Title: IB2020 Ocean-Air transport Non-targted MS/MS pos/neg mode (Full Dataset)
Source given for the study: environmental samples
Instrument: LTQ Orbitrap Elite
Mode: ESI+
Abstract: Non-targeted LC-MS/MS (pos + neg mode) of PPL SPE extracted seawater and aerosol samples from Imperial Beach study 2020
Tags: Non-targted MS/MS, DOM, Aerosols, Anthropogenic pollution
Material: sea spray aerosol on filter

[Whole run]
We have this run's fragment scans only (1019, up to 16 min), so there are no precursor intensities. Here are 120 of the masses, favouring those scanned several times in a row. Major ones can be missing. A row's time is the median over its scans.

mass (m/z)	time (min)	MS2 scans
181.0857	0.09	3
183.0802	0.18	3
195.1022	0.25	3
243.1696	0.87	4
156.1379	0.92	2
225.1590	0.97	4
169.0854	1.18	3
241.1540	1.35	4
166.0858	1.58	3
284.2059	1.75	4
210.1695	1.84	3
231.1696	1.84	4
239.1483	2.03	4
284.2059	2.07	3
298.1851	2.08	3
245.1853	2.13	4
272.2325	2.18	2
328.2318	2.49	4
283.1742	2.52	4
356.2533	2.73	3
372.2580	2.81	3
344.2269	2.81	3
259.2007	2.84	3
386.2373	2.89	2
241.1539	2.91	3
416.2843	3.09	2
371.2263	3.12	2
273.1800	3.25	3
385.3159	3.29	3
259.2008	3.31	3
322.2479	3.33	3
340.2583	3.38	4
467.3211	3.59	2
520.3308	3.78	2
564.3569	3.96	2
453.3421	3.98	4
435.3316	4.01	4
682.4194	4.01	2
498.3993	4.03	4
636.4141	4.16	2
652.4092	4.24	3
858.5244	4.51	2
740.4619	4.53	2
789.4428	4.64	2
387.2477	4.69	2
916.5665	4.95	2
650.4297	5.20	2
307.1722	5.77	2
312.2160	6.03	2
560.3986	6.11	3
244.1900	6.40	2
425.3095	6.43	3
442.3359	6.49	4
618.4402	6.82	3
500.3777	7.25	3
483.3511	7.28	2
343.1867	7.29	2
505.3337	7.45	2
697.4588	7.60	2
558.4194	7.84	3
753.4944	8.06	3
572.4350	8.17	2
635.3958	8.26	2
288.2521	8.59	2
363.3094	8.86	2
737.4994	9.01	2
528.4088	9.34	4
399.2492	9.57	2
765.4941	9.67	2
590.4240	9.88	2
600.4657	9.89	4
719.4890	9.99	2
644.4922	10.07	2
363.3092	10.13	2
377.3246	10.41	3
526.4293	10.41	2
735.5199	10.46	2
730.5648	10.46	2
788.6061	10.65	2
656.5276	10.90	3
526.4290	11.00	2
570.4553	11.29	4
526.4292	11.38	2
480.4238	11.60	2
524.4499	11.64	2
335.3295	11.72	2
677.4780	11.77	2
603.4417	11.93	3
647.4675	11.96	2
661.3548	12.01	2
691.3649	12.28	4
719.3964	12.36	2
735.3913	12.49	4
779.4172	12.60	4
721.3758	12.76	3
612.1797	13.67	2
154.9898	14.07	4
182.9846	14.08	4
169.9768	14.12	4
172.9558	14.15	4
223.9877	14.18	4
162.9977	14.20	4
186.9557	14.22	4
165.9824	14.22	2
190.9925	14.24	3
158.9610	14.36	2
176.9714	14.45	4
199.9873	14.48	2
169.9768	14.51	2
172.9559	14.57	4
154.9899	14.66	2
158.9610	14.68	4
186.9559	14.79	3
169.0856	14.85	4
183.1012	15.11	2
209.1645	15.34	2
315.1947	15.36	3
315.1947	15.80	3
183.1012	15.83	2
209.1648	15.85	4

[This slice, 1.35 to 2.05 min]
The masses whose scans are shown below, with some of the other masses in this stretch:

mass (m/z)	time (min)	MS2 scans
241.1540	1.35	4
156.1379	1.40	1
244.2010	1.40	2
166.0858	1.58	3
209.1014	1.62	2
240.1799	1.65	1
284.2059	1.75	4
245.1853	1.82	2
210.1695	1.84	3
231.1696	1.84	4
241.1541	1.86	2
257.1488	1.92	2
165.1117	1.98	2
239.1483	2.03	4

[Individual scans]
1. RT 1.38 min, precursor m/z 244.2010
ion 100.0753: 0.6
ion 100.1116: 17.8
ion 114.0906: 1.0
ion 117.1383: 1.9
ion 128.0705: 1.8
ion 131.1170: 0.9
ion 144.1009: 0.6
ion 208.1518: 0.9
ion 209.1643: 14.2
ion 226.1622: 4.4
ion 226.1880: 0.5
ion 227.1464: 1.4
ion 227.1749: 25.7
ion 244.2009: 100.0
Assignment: [M+H]+ of C12H25N3O2; best candidate, uncertain: N'-(6-aminohexyl)hexanediamide, NCCCCCCNC(=O)CCCCC(N)=O.
Ranked candidates for C12H25N3O2 [M+H]+:
- N'-(6-aminohexyl)hexanediamide, NCCCCCCNC(=O)CCCCC(N)=O 0.50
- something else 0.50
Assigned peaks:
- 244.2009 C12H26N3O2+ precursor
- 227.1749 C12H23N2O2+ (NH3 lost)
- 209.1643 C12H21N2O+ (H2O + NH3 lost)
- 128.0705 C6H10NO2+ (C6H16N2 lost)
- 117.1383 C6H17N2+ (C6H9NO2 lost)
- 100.1116 C6H14N+ (C6H12N2O2 lost)

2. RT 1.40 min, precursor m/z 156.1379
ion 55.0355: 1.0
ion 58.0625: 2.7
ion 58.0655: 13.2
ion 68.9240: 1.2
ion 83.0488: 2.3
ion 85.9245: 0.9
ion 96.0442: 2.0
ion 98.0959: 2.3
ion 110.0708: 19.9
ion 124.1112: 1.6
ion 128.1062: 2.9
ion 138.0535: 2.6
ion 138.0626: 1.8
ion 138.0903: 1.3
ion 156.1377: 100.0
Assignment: The ion is C9H18NO+. A better scan would help confirm this.

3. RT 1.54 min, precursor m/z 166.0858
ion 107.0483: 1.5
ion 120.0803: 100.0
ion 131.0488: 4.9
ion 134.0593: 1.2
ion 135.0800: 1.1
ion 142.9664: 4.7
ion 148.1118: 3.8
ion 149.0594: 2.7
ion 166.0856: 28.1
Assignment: [M+H]+ of C9H11NO2, probably Phenylalanine, NC(Cc1ccccc1)C(=O)O.
Ranked candidates for C9H11NO2 [M+H]+:
- Phenylalanine, NC(Cc1ccccc1)C(=O)O 0.82
- something else 0.18
Assigned peaks:
- 166.0856 C9H12NO2+ precursor
- 131.0488 C9H7O+ (H2O + NH3 lost)
- 120.0803 C8H10N+ phenylalanine immonium

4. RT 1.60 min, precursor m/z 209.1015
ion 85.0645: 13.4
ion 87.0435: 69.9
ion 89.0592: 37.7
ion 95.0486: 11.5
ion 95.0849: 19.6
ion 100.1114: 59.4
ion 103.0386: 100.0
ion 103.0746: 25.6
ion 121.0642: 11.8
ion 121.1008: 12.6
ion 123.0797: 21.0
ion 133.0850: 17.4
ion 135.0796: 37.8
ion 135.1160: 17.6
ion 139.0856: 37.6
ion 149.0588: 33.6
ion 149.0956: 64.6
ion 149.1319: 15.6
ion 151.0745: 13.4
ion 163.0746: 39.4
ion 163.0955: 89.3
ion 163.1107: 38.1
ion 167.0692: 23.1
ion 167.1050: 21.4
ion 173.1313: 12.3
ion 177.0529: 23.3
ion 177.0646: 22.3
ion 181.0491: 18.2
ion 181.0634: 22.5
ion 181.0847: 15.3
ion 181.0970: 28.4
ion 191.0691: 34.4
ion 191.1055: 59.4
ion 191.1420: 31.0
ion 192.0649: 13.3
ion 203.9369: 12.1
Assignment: The ion is C8H17O6+. A better scan would help confirm this.

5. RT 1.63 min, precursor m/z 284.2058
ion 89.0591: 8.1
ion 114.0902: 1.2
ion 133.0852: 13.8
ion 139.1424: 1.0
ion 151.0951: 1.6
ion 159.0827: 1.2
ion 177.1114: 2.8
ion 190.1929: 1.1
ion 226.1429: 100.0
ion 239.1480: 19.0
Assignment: Ion formula probably C12H30NO6+.

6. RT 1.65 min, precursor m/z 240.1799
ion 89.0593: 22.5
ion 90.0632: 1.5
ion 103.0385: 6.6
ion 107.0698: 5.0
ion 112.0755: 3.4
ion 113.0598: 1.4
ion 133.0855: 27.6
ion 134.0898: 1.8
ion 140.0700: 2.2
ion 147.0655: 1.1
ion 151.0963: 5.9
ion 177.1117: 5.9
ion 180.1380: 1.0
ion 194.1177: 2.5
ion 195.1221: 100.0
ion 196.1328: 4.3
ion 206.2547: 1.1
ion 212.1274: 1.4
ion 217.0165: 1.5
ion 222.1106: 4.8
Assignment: [M+NH4]+ of C10H22O5, probably 3,6,9,12-Tetraoxatetradecan-1-ol, CCOCCOCCOCCOCCO.
Ranked candidates for C10H22O5 [M+NH4]+:
- 3,6,9,12-Tetraoxatetradecan-1-ol, CCOCCOCCOCCOCCO 0.72
- something else 0.28
Assigned peaks:
- 195.1221 C8H19O5+ (C2H7N lost)
- 177.1117 C8H17O4+
- 151.0963 C6H15O4+ (*OCCOCCOCCO)
- 107.0698 C4H11O3+ (*OCCOCCO)
- 103.0385 C4H7O3+
- 89.0593 C4H9O2+

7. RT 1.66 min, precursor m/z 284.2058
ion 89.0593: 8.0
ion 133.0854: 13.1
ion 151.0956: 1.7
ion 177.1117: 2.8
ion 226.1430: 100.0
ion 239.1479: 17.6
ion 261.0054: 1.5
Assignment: Ion formula probably C12H30NO6+.

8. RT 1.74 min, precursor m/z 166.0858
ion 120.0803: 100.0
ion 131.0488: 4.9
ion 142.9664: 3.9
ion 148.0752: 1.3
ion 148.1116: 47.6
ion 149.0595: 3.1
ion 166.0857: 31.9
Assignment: [M+H]+ of C9H11NO2, probably Phenylalanine, NC(Cc1ccccc1)C(=O)O.
Ranked candidates for C9H11NO2 [M+H]+:
- Phenylalanine, NC(Cc1ccccc1)C(=O)O 0.82
- something else 0.18
Assigned peaks:
- 166.0857 C9H12NO2+ precursor
- 131.0488 C9H7O+ (H2O + NH3 lost)
- 120.0803 C8H10N+ phenylalanine immonium

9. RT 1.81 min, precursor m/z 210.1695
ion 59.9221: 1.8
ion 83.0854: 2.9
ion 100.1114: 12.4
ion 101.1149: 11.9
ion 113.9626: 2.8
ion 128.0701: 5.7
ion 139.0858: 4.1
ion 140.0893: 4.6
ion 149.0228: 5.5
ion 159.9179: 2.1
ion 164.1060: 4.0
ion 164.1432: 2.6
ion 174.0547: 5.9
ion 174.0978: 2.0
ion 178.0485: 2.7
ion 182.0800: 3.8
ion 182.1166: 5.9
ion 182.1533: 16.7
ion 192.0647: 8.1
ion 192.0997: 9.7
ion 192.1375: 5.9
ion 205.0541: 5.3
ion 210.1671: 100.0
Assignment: Unassigned.

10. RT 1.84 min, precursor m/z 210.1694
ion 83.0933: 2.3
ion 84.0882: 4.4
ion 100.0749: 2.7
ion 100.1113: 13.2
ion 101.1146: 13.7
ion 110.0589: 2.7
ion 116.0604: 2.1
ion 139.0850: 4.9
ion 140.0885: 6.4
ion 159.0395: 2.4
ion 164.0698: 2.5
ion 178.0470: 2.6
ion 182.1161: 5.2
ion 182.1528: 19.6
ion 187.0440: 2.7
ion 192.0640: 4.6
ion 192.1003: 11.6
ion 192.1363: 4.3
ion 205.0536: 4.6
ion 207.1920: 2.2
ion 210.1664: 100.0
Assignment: Ion formula probably C9H24NO4+. Another ion of the same compound would help confirm this.

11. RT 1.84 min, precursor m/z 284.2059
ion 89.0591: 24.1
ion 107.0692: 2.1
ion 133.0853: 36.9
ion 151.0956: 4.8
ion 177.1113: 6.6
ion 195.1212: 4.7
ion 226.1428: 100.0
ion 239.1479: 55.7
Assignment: Ion formula probably C12H30NO6+.
Ranked candidates for C12H26O6 [M+NH4]+:
- 3,6,9,12,15-Pentaoxaheptadecan-1-ol, CCOCCOCCOCCOCCOCCO 0.16
- something else 0.84
Assigned peaks:
- 239.1479 C10H23O6+ (C2H7N lost)
- 195.1212 C8H19O5+ (C4H11NO lost)
- 151.0956 C6H15O4+ (C6H15NO2 lost)
- 133.0853 C6H13O3+
- 89.0591 C4H9O2+

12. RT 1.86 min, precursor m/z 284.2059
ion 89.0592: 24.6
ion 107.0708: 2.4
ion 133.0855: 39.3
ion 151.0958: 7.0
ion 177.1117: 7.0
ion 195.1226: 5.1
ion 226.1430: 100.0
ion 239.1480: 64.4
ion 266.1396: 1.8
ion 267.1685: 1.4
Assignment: Ion formula probably C12H30NO6+.
Ranked candidates for C12H26O6 [M+NH4]+:
- 3,6,9,12,15-Pentaoxaheptadecan-1-ol, CCOCCOCCOCCOCCOCCO 0.16
- something else 0.84
Assigned peaks:
- 239.1480 C10H23O6+ (C2H7N lost)
- 195.1226 C8H19O5+ (C4H11NO lost)
- 151.0958 C6H15O4+ (C6H15NO2 lost)
- 133.0855 C6H13O3+
- 89.0592 C4H9O2+

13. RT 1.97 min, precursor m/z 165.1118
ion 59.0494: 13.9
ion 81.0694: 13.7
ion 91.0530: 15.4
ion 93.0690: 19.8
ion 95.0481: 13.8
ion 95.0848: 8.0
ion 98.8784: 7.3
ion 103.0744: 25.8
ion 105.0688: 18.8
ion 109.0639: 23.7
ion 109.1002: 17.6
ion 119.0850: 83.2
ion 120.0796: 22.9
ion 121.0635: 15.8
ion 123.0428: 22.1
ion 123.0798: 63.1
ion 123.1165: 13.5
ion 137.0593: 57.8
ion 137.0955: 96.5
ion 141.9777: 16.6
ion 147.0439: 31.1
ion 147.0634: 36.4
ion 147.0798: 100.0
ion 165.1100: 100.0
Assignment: No annotation.

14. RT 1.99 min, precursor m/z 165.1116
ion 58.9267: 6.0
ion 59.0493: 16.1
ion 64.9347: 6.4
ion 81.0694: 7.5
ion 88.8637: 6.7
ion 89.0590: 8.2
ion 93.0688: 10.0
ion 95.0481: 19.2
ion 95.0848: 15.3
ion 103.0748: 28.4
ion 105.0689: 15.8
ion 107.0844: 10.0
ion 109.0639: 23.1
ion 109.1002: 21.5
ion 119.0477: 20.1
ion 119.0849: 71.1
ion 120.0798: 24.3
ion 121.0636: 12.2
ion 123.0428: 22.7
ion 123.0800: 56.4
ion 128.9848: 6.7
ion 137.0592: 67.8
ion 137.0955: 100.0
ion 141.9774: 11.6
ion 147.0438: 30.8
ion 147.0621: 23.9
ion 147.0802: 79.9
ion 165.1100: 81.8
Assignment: Small ions: 120.0798 C8H10N+, 103.0748 C5H11O2+, 89.0590 C4H9O2+, 59.0493 C3H7O+. Possible markers: 120.0798 (phenylalanine immonium).

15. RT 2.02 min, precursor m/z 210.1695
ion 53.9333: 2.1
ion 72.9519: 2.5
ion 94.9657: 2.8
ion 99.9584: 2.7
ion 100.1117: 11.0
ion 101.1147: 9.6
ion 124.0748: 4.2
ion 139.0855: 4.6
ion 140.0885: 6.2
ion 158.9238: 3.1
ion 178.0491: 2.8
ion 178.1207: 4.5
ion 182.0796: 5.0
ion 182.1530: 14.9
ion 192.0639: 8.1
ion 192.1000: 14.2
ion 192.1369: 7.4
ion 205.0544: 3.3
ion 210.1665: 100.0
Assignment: Ion formula probably C9H24NO4+. Another ion of the same compound would help confirm this.

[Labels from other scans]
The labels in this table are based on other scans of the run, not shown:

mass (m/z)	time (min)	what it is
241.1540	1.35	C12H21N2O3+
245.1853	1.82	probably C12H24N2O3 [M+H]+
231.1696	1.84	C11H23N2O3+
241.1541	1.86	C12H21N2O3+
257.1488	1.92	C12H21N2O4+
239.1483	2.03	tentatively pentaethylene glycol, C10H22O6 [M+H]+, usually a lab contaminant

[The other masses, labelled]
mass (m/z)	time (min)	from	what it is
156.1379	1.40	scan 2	probably C9H18NO+
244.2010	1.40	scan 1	tentatively N'-(6-aminohexyl)hexanediamide, C12H25N3O2 [M+H]+, usually a lab contaminant
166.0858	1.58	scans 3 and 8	likely Phenylalanine, C9H11NO2 [M+H]+
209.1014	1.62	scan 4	probably C8H17O6+
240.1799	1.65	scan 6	likely 3,6,9,12-Tetraoxatetradecan-1-ol, C10H22O5 [M+NH4]+, usually a lab contaminant
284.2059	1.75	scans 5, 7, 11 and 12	tentatively C12H30NO6+, in a PEG-type series, so probably a contaminant
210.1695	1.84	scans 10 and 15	tentatively C9H24NO4+
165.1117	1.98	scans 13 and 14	unknown